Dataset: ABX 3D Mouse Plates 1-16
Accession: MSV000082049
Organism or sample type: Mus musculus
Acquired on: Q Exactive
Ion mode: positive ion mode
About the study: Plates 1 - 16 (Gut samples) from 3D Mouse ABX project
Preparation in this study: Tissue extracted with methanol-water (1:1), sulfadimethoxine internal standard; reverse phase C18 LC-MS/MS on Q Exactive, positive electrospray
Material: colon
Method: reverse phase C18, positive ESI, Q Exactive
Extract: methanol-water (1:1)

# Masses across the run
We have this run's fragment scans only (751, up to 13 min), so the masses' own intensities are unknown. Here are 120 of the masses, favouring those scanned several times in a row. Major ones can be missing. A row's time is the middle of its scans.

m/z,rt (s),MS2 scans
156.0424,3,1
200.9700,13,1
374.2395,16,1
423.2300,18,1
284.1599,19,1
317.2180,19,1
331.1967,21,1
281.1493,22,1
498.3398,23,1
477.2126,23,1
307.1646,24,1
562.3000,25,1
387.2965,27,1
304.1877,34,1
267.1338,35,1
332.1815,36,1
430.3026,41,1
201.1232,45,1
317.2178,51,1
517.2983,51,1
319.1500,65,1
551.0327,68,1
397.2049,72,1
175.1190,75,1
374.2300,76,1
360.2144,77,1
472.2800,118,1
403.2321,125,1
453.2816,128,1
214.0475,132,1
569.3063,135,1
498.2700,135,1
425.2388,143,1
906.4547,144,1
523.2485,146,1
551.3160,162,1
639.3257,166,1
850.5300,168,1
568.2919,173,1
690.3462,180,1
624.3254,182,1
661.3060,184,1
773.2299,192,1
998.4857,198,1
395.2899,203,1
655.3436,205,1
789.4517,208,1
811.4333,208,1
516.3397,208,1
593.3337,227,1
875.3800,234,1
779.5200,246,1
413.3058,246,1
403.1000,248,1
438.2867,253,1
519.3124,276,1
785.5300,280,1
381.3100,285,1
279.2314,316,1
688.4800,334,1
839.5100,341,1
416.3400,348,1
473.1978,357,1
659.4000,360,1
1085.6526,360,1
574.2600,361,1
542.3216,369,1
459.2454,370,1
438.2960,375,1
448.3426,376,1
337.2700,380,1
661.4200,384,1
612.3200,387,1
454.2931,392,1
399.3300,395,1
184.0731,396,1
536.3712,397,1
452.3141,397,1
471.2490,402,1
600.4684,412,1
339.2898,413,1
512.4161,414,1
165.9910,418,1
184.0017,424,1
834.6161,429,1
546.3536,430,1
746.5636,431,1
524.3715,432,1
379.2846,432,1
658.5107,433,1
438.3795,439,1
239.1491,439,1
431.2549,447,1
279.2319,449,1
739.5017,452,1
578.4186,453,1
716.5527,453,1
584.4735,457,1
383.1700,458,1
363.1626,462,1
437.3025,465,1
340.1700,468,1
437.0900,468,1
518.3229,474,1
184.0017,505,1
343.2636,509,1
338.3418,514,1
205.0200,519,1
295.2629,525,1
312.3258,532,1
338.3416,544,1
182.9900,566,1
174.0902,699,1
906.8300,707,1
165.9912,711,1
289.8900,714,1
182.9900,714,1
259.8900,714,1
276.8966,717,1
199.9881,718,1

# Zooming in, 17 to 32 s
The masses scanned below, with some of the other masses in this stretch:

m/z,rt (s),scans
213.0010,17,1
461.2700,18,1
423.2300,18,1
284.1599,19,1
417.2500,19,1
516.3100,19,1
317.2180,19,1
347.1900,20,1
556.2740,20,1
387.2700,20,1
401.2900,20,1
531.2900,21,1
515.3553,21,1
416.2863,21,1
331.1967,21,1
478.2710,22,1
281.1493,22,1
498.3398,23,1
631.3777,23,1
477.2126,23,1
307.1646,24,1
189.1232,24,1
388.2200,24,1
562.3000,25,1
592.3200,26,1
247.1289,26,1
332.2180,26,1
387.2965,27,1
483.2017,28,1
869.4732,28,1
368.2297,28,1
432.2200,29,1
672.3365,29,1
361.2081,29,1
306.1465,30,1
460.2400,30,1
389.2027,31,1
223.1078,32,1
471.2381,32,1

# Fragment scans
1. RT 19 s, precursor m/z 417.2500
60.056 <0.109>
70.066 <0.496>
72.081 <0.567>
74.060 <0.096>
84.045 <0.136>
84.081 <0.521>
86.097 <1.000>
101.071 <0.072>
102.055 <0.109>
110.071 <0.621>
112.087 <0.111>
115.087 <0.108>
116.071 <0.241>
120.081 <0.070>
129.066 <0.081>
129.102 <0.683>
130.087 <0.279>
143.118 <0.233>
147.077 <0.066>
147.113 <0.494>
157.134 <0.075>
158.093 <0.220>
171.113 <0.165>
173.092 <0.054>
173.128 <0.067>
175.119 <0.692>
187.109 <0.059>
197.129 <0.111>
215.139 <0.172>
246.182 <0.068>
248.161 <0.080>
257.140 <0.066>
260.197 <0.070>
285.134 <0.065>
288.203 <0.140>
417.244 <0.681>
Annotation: Ranked ion formulas (unconfirmed): C22H33N4O4+, score 0.70. Top candidate: [M+H]+ of C22H32N4O4. Assuming C22H33N4O4+: assigned ions: 285.134 C15H17N4O2+, 260.197 C12H26N3O3+, 257.140 C14H17N4O+, 248.161 C10H22N3O4+, 246.182 C11H24N3O3+, 215.139 C10H19N2O3+, 197.129 C10H17N2O2+, 187.109 C8H15N2O3+, 175.119 C6H15N4O2+, 173.128 C8H17N2O2+, 173.092 C7H13N2O3+, 171.113 C8H15N2O2+, 158.093 C6H12N3O2+, 157.134 C8H17N2O+, 147.113 C6H15N2O2+, 147.077 C5H11N2O3+, 143.118 C7H15N2O+, 130.087 C6H12NO2+, 129.102 C6H13N2O+, 129.066 C5H9N2O2+, 120.081 C8H10N+, 116.071 C5H10NO2+, 115.087 C5H11N2O+, 112.087 C5H10N3+, 110.071 C5H8N3+, 102.055 C4H8NO2+, 101.071 C4H9N2O+, 86.097 C5H12N+, 84.081 C5H10N+, 84.045 C4H6NO+, 74.060 C3H8NO+, 72.081 C4H10N+, 70.066 C4H8N+.

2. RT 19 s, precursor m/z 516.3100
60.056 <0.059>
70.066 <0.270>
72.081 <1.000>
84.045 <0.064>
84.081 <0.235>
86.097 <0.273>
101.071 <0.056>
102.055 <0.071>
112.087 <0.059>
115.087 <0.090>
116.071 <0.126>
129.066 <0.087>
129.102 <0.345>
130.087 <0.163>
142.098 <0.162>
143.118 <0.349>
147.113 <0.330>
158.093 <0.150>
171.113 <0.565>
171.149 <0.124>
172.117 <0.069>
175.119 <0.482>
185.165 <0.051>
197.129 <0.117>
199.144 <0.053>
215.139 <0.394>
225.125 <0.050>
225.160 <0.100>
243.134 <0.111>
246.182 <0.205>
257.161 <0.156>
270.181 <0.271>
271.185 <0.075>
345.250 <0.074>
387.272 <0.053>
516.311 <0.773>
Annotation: Low-mass fragments fit 171.113 C8H15N2O2+, 158.093 C6H12N3O2+, 147.113 C6H15N2O2+, 143.118 C7H15N2O+, 142.098 C6H12N3O+, 130.087 C6H12NO2+, 129.102 C6H13N2O+, 129.066 C5H9N2O2+, 116.071 C5H10NO2+, 115.087 C5H11N2O+, 112.087 C5H10N3+, 102.055 C4H8NO2+, 101.071 C4H9N2O+, 86.097 C5H12N+, 84.081 C5H10N+, 84.045 C4H6NO+, 72.081 C4H10N+, 70.066 C4H8N+. Commonly read as 86.097 (leucine or isoleucine immonium), 84.081 (lysine or pipecolate immonium), 70.066 (proline immonium), though other structures fit.

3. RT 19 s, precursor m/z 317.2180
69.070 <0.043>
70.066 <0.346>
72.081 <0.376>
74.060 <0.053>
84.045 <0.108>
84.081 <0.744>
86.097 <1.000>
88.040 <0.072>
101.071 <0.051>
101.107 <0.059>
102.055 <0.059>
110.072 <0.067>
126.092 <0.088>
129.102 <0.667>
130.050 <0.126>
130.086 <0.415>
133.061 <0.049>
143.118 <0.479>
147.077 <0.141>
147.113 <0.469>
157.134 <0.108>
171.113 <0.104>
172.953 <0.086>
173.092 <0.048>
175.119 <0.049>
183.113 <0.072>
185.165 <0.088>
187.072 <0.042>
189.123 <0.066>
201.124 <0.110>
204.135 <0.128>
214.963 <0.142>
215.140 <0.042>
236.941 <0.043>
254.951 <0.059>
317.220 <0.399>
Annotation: C14H29N4O4+; most likely C14H28N4O4 as [M+H]+. No structure assigned.
Peak formulas, by exact mass: 317.220 = C14H29N4O4+ (precursor); 215.140 = C10H19N2O3+; 204.135 = C8H18N3O3+; 201.124 = C9H17N2O3+; 189.123 = C8H17N2O3+; 187.072 = C7H11N2O4+; 185.165 = C10H21N2O+; 183.113 = C9H15N2O2+; 175.119 = C6H15N4O2+; 173.092 = C7H13N2O3+; 171.113 = C8H15N2O2+; 157.134 = C8H17N2O+; 147.113 = C6H15N2O2+; 147.077 = C5H11N2O3+; 143.118 = C7H15N2O+; 133.061 = C4H9N2O3+; 130.086 = C6H12NO2+; 130.050 = C5H8NO3+; 129.102 = C6H13N2O+; 126.092 = C7H12NO+; 110.072 = C5H8N3+; 102.055 = C4H8NO2+; 101.107 = C5H13N2+; 101.071 = C4H9N2O+; 88.040 = C3H6NO2+; 86.097 = C5H12N+; 84.081 = C5H10N+; 84.045 = C4H6NO+; 74.060 = C3H8NO+; 72.081 = C4H10N+; 70.066 = C4H8N+; 69.070 = C5H9+
Candidates for C14H28N4O4 [M+H]+, with the chance of each: 0.09 leucylglycyllysine, CC(C)CC(N)C(=O)NCC(=O)NC(CCCCN)C(=O)O; 0.07 isoleucylglycyllysine, CCC(C)C(N)C(=O)NCC(=O)NC(CCCCN)C(=O)O; 0.04 glycylisoleucyllysine, CCC(C)C(NC(=O)CN)C(=O)NC(CCCCN)C(=O)O; 0.80 something else

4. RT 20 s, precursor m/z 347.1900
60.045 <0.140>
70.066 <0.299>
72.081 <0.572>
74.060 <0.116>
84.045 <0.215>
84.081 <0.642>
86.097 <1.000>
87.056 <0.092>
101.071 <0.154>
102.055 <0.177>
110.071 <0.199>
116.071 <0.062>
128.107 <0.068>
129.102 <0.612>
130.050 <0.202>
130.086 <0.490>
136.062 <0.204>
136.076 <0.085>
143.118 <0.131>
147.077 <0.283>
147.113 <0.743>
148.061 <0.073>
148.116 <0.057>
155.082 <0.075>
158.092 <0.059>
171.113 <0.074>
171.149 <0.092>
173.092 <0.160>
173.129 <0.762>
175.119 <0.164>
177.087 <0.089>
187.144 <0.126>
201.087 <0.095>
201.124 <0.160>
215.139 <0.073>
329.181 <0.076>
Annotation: Low-mass fragments fit 173.129 C8H17N2O2+, 148.061 C5H10NO4+, 147.113 C6H15N2O2+, 147.077 C5H11N2O3+, 143.118 C7H15N2O+, 136.076 C8H10NO+, 136.062 C5H6N5+, 130.086 C6H12NO2+, 130.050 C5H8NO3+, 129.102 C6H13N2O+, 128.107 C7H14NO+, 116.071 C5H10NO2+, 110.071 C5H8N3+, 102.055 C4H8NO2+, 101.071 C4H9N2O+, 87.056 C3H7N2O+, 86.097 C5H12N+, 84.081 C5H10N+, 84.045 C4H6NO+, 74.060 C3H8NO+, 72.081 C4H10N+, 70.066 C4H8N+, 60.045 C2H6NO+. Commonly read as 136.062 (protonated adenine), 110.071 (histidine immonium), 86.097 (leucine or isoleucine immonium), though other structures fit.

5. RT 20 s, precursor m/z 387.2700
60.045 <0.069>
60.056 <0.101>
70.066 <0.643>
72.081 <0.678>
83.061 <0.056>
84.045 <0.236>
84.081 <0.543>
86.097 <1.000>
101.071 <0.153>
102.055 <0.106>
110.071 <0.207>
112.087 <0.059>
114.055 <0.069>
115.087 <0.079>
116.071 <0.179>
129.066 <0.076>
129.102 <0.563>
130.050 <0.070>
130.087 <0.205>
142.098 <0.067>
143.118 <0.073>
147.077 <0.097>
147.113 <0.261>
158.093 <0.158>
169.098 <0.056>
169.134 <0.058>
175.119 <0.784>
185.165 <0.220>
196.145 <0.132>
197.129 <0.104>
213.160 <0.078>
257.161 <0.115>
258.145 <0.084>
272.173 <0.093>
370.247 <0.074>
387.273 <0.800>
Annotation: Tentatively isoleucylvalylarginine, CCC(C)C(N)C(=O)NC(C(=O)NC(CCCN=C(N)N)C(=O)O)C(C)C or a related isomer (C17H34N6O4, [M+H]+).
Peak formulas, by exact mass: 387.273 = C17H35N6O4+ (precursor); 370.247 = C17H32N5O4+ loss of NH3; 272.173 = C11H22N5O3+; 258.145 = C11H20N3O4+; 257.161 = C11H21N4O3+; 213.160 = C11H21N2O2+; 197.129 = C10H17N2O2+; 196.145 = C10H18N3O+; 185.165 = C10H21N2O+; 175.119 = C6H15N4O2+; 169.134 = C9H17N2O+; 169.098 = C8H13N2O2+; 158.093 = C6H12N3O2+; 147.113 = C6H15N2O2+; 147.077 = C5H11N2O3+; 143.118 = C7H15N2O+; 142.098 = C6H12N3O+; 130.087 = C6H12NO2+; 130.050 = C5H8NO3+; 129.102 = C6H13N2O+; 129.066 = C5H9N2O2+; 116.071 = C5H10NO2+; 115.087 = C5H11N2O+; 114.055 = C5H8NO2+; 112.087 = C5H10N3+; 110.071 = C5H8N3+; 102.055 = C4H8NO2+; 101.071 = C4H9N2O+; 86.097 = C5H12N+; 84.081 = C5H10N+; 84.045 = C4H6NO+; 83.061 = C4H7N2+; 72.081 = C4H10N+; 70.066 = C4H8N+; 60.045 = C2H6NO+
Candidates for C17H34N6O4 [M+H]+, with the chance of each: 0.19 isoleucylvalylarginine, CCC(C)C(N)C(=O)NC(C(=O)NC(CCCN=C(N)N)C(=O)O)C(C)C; 0.08 leucylvalylarginine, CC(C)CC(N)C(=O)NC(C(=O)NC(CCCNC(=N)N)C(=O)O)C(C)C; 0.05 valylleucylarginine, CC(C)CC(NC(=O)C(N)C(C)C)C(=O)NC(CCCN=C(N)N)C(=O)O; 0.05 VIR, CCC(C)C(NC(=O)C(N)C(C)C)C(=O)NC(CCCN=C(N)N)C(=O)O; 0.63 something else

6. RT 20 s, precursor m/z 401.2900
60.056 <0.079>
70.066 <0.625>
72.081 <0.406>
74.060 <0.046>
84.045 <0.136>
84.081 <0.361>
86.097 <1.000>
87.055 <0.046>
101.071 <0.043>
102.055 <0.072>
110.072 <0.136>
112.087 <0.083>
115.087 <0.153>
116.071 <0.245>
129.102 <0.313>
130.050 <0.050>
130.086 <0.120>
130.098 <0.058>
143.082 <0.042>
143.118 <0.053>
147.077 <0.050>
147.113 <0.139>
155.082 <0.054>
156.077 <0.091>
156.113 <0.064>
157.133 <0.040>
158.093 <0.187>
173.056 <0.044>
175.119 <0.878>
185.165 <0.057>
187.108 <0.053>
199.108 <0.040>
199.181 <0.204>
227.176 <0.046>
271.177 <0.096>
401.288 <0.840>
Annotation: Ranked ion formulas (unconfirmed): C23H37N4O2+, score 0.40. Low-mass fragments fit 158.093 C6H12N3O2+, 156.113 C7H14N3O+, 156.077 C6H10N3O2+, 155.082 C7H11N2O2+, 147.113 C6H15N2O2+, 147.077 C5H11N2O3+, 143.118 C7H15N2O+, 130.098 C5H12N3O+, 130.086 C6H12NO2+, 129.102 C6H13N2O+, 116.071 C5H10NO2+, 115.087 C5H11N2O+, 112.087 C5H10N3+, 110.072 C5H8N3+, 102.055 C4H8NO2+, 86.097 C5H12N+, 84.081 C5H10N+, 84.045 C4H6NO+, 72.081 C4H10N+, 70.066 C4H8N+. Commonly read as 86.097 (leucine or isoleucine immonium), 84.081 (lysine or pipecolate immonium), 70.066 (proline immonium), though other structures fit.

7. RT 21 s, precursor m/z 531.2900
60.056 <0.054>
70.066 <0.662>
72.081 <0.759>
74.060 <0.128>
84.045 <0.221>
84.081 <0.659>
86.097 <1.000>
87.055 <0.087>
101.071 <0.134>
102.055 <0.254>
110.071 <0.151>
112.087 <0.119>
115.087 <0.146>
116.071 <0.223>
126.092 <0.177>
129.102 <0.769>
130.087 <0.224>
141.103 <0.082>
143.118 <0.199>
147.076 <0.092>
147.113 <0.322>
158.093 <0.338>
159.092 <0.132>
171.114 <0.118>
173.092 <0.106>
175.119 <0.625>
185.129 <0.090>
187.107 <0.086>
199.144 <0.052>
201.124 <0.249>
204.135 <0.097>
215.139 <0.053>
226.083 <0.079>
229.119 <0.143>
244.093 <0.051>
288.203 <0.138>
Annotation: Low-mass fragments fit 173.092 C7H13N2O3+, 171.114 C8H15N2O2+, 159.092 C10H11N2+, 147.113 C6H15N2O2+, 147.076 C5H11N2O3+, 143.118 C7H15N2O+, 141.103 C7H13N2O+, 130.087 C6H12NO2+, 129.102 C6H13N2O+, 126.092 C7H12NO+, 116.071 C5H10NO2+, 115.087 C5H11N2O+, 112.087 C5H10N3+, 110.071 C5H8N3+, 102.055 C4H8NO2+, 101.071 C4H9N2O+, 87.055 C3H7N2O+, 86.097 C5H12N+, 84.081 C5H10N+, 84.045 C4H6NO+, 74.060 C3H8NO+, 72.081 C4H10N+, 70.066 C4H8N+. Commonly read as 110.071 (histidine immonium), 86.097 (leucine or isoleucine immonium), 84.081 (lysine or pipecolate immonium), though other structures fit.

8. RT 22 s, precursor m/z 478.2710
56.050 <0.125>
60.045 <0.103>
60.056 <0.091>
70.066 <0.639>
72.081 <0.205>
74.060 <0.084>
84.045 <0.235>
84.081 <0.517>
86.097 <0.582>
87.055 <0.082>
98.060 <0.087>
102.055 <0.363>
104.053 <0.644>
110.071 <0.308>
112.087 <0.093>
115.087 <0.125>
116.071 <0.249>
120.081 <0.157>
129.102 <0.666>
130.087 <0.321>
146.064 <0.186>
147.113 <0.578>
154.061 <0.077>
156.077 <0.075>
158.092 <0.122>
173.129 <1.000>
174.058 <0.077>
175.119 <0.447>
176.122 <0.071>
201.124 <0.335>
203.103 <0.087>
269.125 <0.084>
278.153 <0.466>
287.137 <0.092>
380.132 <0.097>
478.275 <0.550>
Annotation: Low-mass fragments fit 173.129 C8H17N2O2+, 158.092 C6H12N3O2+, 156.077 C6H10N3O2+, 154.061 C6H8N3O2+, 147.113 C6H15N2O2+, 130.087 C6H12NO2+, 129.102 C6H13N2O+, 120.081 C8H10N+, 116.071 C5H10NO2+, 115.087 C5H11N2O+, 112.087 C5H10N3+, 110.071 C5H8N3+, 102.055 C4H8NO2+, 98.060 C5H8NO+, 87.055 C3H7N2O+, 86.097 C5H12N+, 84.081 C5H10N+, 84.045 C4H6NO+, 74.060 C3H8NO+, 72.081 C4H10N+, 70.066 C4H8N+, 60.045 C2H6NO+, 56.050 C3H6N+. Commonly read as 120.081 (phenylalanine immonium), 110.071 (histidine immonium), 86.097 (leucine or isoleucine immonium), though other structures fit.

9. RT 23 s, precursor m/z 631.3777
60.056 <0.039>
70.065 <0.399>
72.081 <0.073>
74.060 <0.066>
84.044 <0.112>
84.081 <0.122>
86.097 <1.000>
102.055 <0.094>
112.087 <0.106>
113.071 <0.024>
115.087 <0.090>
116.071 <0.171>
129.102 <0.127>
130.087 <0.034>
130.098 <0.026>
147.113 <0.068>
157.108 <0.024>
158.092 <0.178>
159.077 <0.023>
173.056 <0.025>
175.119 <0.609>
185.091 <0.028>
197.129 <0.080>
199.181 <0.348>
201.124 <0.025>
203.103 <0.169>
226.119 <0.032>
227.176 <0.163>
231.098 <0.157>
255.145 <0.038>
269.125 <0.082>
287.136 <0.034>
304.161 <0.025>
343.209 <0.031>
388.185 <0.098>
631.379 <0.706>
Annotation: C27H51N8O9+; most likely C27H50N8O9 as [M+H]+. No structure assigned. Class: Polypeptides.
Peak formulas, by exact mass: 631.379 = C27H51N8O9+ (precursor); 269.125 = C11H17N4O4+; 231.098 = C9H15N2O5+; 227.176 = C12H23N2O2+; 203.103 = C8H15N2O4+; 199.181 = C11H23N2O+; 197.129 = C10H17N2O2+; 175.119 = C6H15N4O2+; 158.092 = C6H12N3O2+; 147.113 = C6H15N2O2+; 129.102 = C6H13N2O+; 116.071 = C5H10NO2+; 115.087 = C5H11N2O+; 112.087 = C5H10N3+; 102.055 = C4H8NO2+; 86.097 = C5H12N+; 84.081 = C5H10N+; 84.044 = C4H6NO+; 74.060 = C3H8NO+; 72.081 = C4H10N+; 70.065 = C4H8N+

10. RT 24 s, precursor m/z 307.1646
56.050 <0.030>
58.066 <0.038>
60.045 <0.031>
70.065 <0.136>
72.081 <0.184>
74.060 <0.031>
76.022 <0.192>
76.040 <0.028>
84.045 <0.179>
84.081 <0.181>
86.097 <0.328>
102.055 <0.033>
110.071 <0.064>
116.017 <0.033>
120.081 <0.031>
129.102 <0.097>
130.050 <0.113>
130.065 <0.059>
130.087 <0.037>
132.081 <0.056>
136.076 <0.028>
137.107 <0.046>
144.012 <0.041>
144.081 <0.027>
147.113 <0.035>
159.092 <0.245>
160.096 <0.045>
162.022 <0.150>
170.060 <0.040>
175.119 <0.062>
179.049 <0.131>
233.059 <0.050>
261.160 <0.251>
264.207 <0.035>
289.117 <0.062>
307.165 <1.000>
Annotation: Ion formula probably C16H23N2O4+. This scan alone may not settle the call.
Peak formulas, by exact mass: 307.165 = C16H23N2O4+ (precursor); 261.160 = C15H21N2O2+ loss of CH2O2; 179.049 = C13H7O+; 159.092 = C10H11N2+; 147.113 = C6H15N2O2+; 144.081 = C10H10N+; 137.107 = C8H13N2+; 136.076 = C8H10NO+; 132.081 = C9H10N+; 130.087 = C6H12NO2+; 130.065 = C9H8N+; 130.050 = C5H8NO3+; 129.102 = C6H13N2O+; 120.081 = C8H10N+; 102.055 = C4H8NO2+; 86.097 = C5H12N+; 84.081 = C5H10N+; 84.045 = C4H6NO+; 76.040 = C2H6NO2+; 74.060 = C3H8NO+; 72.081 = C4H10N+; 70.065 = C4H8N+; 60.045 = C2H6NO+; 58.066 = C3H8N+; 56.050 = C3H6N+

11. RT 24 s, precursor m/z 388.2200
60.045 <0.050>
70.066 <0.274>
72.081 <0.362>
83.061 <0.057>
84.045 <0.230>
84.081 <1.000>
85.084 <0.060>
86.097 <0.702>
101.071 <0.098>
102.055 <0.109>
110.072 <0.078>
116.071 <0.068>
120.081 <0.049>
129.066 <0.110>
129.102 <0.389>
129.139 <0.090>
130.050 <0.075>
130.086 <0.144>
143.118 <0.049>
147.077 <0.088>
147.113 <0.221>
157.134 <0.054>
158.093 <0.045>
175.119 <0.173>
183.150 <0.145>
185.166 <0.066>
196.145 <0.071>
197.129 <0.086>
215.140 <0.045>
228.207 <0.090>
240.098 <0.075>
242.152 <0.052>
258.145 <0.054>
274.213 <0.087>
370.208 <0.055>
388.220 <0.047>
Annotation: Ion formula probably C16H30N5O6+.
Peak formulas, by exact mass: 388.220 = C16H30N5O6+ (precursor); 370.208 = C16H28N5O5+ loss of H2O; 274.213 = C13H28N3O3+; 258.145 = C11H20N3O4+; 240.098 = C10H14N3O4+; 228.207 = C12H26N3O+; 215.140 = C10H19N2O3+; 197.129 = C10H17N2O2+; 196.145 = C10H18N3O+; 185.166 = C10H21N2O+; 183.150 = C10H19N2O+; 175.119 = C6H15N4O2+; 158.093 = C6H12N3O2+; 157.134 = C8H17N2O+; 147.113 = C6H15N2O2+; 147.077 = C5H11N2O3+; 143.118 = C7H15N2O+; 130.086 = C6H12NO2+; 130.050 = C5H8NO3+; 129.139 = C7H17N2+; 129.102 = C6H13N2O+; 129.066 = C5H9N2O2+; 120.081 = C8H10N+; 116.071 = C5H10NO2+; 110.072 = C5H8N3+; 102.055 = C4H8NO2+; 101.071 = C4H9N2O+; 86.097 = C5H12N+; 84.081 = C5H10N+; 84.045 = C4H6NO+; 83.061 = C4H7N2+; 72.081 = C4H10N+; 70.066 = C4H8N+; 60.045 = C2H6NO+

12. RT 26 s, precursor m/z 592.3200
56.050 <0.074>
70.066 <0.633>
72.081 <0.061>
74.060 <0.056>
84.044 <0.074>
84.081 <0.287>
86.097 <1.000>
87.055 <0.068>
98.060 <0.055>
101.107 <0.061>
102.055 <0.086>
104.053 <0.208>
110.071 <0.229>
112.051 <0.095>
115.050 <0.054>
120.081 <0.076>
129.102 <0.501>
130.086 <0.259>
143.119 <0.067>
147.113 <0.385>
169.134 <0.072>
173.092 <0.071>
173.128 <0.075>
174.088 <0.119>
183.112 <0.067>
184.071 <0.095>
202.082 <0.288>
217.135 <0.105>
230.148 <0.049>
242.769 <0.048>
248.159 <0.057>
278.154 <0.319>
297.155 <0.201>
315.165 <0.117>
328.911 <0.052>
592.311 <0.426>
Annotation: Low-mass fragments fit 174.088 C6H12N3O3+, 173.092 C7H13N2O3+, 169.134 C9H17N2O+, 147.113 C6H15N2O2+, 130.086 C6H12NO2+, 129.102 C6H13N2O+, 120.081 C8H10N+, 115.050 C4H7N2O2+, 110.071 C5H8N3+, 102.055 C4H8NO2+, 101.107 C5H13N2+, 98.060 C5H8NO+, 87.055 C3H7N2O+, 86.097 C5H12N+, 84.081 C5H10N+, 84.044 C4H6NO+, 74.060 C3H8NO+, 72.081 C4H10N+, 70.066 C4H8N+, 56.050 C3H6N+. Commonly read as 110.071 (histidine immonium), 84.081 (lysine or pipecolate immonium), 70.066 (proline immonium), though other structures fit.

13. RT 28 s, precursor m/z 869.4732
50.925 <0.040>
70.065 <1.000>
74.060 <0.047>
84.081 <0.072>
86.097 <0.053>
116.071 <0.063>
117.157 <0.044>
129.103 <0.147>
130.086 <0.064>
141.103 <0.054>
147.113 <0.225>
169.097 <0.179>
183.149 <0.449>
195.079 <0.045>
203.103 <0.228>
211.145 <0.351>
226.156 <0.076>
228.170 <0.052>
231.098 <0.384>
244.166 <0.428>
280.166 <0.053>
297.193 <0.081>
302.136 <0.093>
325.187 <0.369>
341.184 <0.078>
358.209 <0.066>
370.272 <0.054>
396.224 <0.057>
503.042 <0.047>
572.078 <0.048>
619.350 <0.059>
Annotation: Tentatively CC(C)CC(NC(=O)C1CCCN1C(=O)C(C)NC(=O)C(CCC(=O)O)NC(=O)C(N)C(C)O)C(=O)NC(CC(N)=O)C(=O)N1CCCC1C(=O)NC(CCCCN)C(=O)O or a related isomer (C38H64N10O13, [M+H]+).
Peak formulas, by exact mass: 341.184 = C16H21N8O+; 280.166 = C14H22N3O3+; 244.166 = C11H22N3O3+; 231.098 = C9H15N2O5+; 226.156 = C11H20N3O2+; 211.145 = C11H19N2O2+; 183.149 = C10H19N2O+; 169.097 = C8H13N2O2+; 147.113 = C6H15N2O2+; 141.103 = C7H13N2O+; 130.086 = C6H12NO2+; 129.103 = C6H13N2O+; 116.071 = C5H10NO2+; 86.097 = C5H12N+; 84.081 = C5H10N+; 74.060 = C3H8NO+; 70.065 = C4H8N+
Candidates for C38H64N10O13 [M+H]+, with the chance of each: 0.26 CC(C)CC(NC(=O)C1CCCN1C(=O)C(C)NC(=O)C(CCC(=O)O)NC(=O)C(N)C(C)O)C(=O)NC(CC(N)=O)C(=O)N1CCCC1C(=O)NC(CCCCN)C(=O)O; 0.03 CCC(C)C(NC(=O)C1CCCN1C(=O)C(C)NC(=O)C(CCC(=O)O)NC(=O)C(N)C(C)O)C(=O)NC(CC(N)=O)C(=O)N1CCCC1C(=O)NC(CCCCN)C(=O)O (in silico); 0.71 something else

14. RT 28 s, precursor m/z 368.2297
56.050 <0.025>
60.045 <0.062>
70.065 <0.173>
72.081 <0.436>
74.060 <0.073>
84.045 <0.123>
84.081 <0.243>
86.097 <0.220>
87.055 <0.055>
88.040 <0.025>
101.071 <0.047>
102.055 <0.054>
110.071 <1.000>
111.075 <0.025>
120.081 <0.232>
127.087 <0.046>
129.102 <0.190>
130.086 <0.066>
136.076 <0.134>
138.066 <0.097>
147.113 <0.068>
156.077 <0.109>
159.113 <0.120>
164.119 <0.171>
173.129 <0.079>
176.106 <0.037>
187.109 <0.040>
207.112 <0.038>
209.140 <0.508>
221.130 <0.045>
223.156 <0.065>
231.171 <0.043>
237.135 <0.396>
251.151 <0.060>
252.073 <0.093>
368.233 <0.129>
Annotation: C17H30N5O4+; most likely C17H29N5O4 as [M+H]+. No structure assigned.
Peak formulas, by exact mass: 368.233 = C17H30N5O4+ (precursor); 251.151 = C12H19N4O2+; 237.135 = C11H17N4O2+; 231.171 = C11H23N2O3+; 223.156 = C11H19N4O+; 221.130 = C12H17N2O2+; 209.140 = C10H17N4O+; 187.109 = C8H15N2O3+; 173.129 = C8H17N2O2+; 164.119 = C9H14N3+; 159.113 = C7H15N2O2+; 156.077 = C6H10N3O2+; 147.113 = C6H15N2O2+; 138.066 = C6H8N3O+; 136.076 = C8H10NO+; 130.086 = C6H12NO2+; 129.102 = C6H13N2O+; 127.087 = C6H11N2O+; 120.081 = C8H10N+; 110.071 = C5H8N3+; 102.055 = C4H8NO2+; 101.071 = C4H9N2O+; 87.055 = C3H7N2O+; 86.097 = C5H12N+; 84.081 = C5H10N+; 84.045 = C4H6NO+; 74.060 = C3H8NO+; 72.081 = C4H10N+; 70.065 = C4H8N+; 60.045 = C2H6NO+
Candidates for C17H29N5O4 [M+H]+, with the chance of each: 0.17 CCC(C)C(NC(=O)C(NC(=O)C(N)Cc1cnc[nH]1)C(C)C)C(=O)O; 0.06 CC(C)CC(NC(=O)C(NC(=O)C(N)Cc1cnc[nH]1)C(C)C)C(=O)O; 0.77 something else

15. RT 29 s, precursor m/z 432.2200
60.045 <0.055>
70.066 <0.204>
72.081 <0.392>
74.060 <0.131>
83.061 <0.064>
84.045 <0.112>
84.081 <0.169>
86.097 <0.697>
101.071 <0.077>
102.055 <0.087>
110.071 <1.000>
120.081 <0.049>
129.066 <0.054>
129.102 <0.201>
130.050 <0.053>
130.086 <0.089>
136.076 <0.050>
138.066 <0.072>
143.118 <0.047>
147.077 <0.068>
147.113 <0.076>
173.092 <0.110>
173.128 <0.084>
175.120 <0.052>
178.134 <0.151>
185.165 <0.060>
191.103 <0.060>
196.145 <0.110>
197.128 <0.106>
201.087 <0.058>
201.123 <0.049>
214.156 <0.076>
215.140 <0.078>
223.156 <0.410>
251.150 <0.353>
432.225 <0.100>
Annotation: Low-mass fragments fit 173.092 C7H13N2O3+, 147.113 C6H15N2O2+, 147.077 C5H11N2O3+, 138.066 C6H8N3O+, 136.076 C8H10NO+, 130.086 C6H12NO2+, 130.050 C5H8NO3+, 129.102 C6H13N2O+, 129.066 C5H9N2O2+, 110.071 C5H8N3+, 102.055 C4H8NO2+, 101.071 C4H9N2O+, 86.097 C5H12N+, 84.081 C5H10N+, 84.045 C4H6NO+, 83.061 C4H7N2+, 74.060 C3H8NO+, 72.081 C4H10N+, 70.066 C4H8N+, 60.045 C2H6NO+. Commonly read as 110.071 (histidine immonium), 86.097 (leucine or isoleucine immonium), 84.081 (lysine or pipecolate immonium), though other structures fit.

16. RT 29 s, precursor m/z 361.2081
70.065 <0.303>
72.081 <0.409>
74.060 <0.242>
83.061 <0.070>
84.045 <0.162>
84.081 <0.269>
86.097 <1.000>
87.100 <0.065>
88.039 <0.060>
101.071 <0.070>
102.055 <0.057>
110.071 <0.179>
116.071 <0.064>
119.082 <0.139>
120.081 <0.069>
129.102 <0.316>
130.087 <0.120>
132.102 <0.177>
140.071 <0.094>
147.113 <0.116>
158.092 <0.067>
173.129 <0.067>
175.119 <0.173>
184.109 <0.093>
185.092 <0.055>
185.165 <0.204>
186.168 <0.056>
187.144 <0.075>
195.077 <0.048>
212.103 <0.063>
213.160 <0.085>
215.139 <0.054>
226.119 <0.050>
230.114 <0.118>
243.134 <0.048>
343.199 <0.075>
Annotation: Ion formula probably C15H29N4O6+.
Peak formulas, by exact mass: 343.199 = C15H27N4O5+ loss of H2O; 243.134 = C11H19N2O4+; 230.114 = C9H16N3O4+; 226.119 = C10H16N3O3+; 215.139 = C10H19N2O3+; 213.160 = C11H21N2O2+; 212.103 = C9H14N3O3+; 195.077 = C9H11N2O3+; 187.144 = C9H19N2O2+; 185.165 = C10H21N2O+; 185.092 = C8H13N2O3+; 184.109 = C8H14N3O2+; 175.119 = C6H15N4O2+; 173.129 = C8H17N2O2+; 158.092 = C6H12N3O2+; 147.113 = C6H15N2O2+; 140.071 = C7H10NO2+; 132.102 = C6H14NO2+; 130.087 = C6H12NO2+; 129.102 = C6H13N2O+; 120.081 = C8H10N+; 119.082 = C4H11N2O2+; 116.071 = C5H10NO2+; 110.071 = C5H8N3+; 102.055 = C4H8NO2+; 101.071 = C4H9N2O+; 88.039 = C3H6NO2+; 86.097 = C5H12N+; 84.081 = C5H10N+; 84.045 = C4H6NO+; 83.061 = C4H7N2+; 74.060 = C3H8NO+; 72.081 = C4H10N+; 70.065 = C4H8N+

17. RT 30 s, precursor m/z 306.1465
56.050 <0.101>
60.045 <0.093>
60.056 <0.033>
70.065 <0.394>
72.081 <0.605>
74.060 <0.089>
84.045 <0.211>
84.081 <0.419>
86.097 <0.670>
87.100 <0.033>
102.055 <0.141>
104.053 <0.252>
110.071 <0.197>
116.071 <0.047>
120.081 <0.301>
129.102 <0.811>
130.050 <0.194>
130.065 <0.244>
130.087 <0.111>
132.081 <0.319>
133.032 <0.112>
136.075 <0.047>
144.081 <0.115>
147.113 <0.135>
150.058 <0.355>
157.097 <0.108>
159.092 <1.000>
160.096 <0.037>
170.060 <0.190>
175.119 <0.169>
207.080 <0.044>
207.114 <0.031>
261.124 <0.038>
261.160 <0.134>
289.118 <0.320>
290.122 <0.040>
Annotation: Ion formula probably C15H20N3O4+.
Peak formulas, by exact mass: 289.118 = C15H17N2O4+ loss of NH3; 170.060 = C11H8NO+; 159.092 = C10H11N2+; 157.097 = C7H13N2O2+; 147.113 = C6H15N2O2+; 144.081 = C10H10N+; 136.075 = C8H10NO+; 132.081 = C9H10N+; 130.087 = C6H12NO2+; 130.065 = C9H8N+; 130.050 = C5H8NO3+; 129.102 = C6H13N2O+; 120.081 = C8H10N+; 116.071 = C5H10NO2+; 110.071 = C5H8N3+; 102.055 = C4H8NO2+; 86.097 = C5H12N+; 84.081 = C5H10N+; 84.045 = C4H6NO+; 74.060 = C3H8NO+; 72.081 = C4H10N+; 70.065 = C4H8N+; 60.045 = C2H6NO+; 56.050 = C3H6N+

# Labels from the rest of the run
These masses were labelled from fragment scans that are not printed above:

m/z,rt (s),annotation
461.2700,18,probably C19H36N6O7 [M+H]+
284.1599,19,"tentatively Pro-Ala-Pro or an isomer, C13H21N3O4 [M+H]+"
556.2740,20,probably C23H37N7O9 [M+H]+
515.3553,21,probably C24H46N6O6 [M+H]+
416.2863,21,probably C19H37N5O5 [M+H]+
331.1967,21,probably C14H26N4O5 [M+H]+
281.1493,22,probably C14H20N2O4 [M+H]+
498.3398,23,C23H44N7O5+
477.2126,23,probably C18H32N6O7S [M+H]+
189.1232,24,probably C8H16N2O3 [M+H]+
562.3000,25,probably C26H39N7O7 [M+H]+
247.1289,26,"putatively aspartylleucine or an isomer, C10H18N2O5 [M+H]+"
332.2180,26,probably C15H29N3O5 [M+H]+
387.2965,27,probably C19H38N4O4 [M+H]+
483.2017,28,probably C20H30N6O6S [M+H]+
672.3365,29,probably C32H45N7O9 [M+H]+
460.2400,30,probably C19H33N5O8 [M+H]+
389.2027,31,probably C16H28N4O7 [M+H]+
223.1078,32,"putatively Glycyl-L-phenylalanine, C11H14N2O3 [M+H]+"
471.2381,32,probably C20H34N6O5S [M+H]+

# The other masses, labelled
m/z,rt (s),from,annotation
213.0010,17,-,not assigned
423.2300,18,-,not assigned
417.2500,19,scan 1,not assigned
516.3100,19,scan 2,not assigned
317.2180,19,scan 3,probably C14H28N4O4 [M+H]+
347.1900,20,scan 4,not assigned
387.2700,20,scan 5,"tentatively isoleucylvalylarginine or an isomer, C17H34N6O4 [M+H]+"
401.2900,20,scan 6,not assigned
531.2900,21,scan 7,not assigned
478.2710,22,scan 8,not assigned
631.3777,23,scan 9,probably C27H50N8O9 [M+H]+
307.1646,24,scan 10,tentatively C16H23N2O4+
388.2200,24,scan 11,tentatively C16H30N5O6+
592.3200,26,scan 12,not assigned
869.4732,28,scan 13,"tentatively CC(C)CC(NC(=O)C1CCCN1C(=O)C(C)NC(=O)C(CCC(=O)O)NC(=O)C(N)C(C)O)C(=O)NC(CC(N)=O)C(=O)N1CCCC1C(=O)NC(CCCCN)C(=O)O or an isomer, C38H64N10O13 [M+H]+"
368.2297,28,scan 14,probably C17H29N5O4 [M+H]+
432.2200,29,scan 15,not assigned
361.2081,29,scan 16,tentatively C15H29N4O6+
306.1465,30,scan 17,tentatively C15H20N3O4+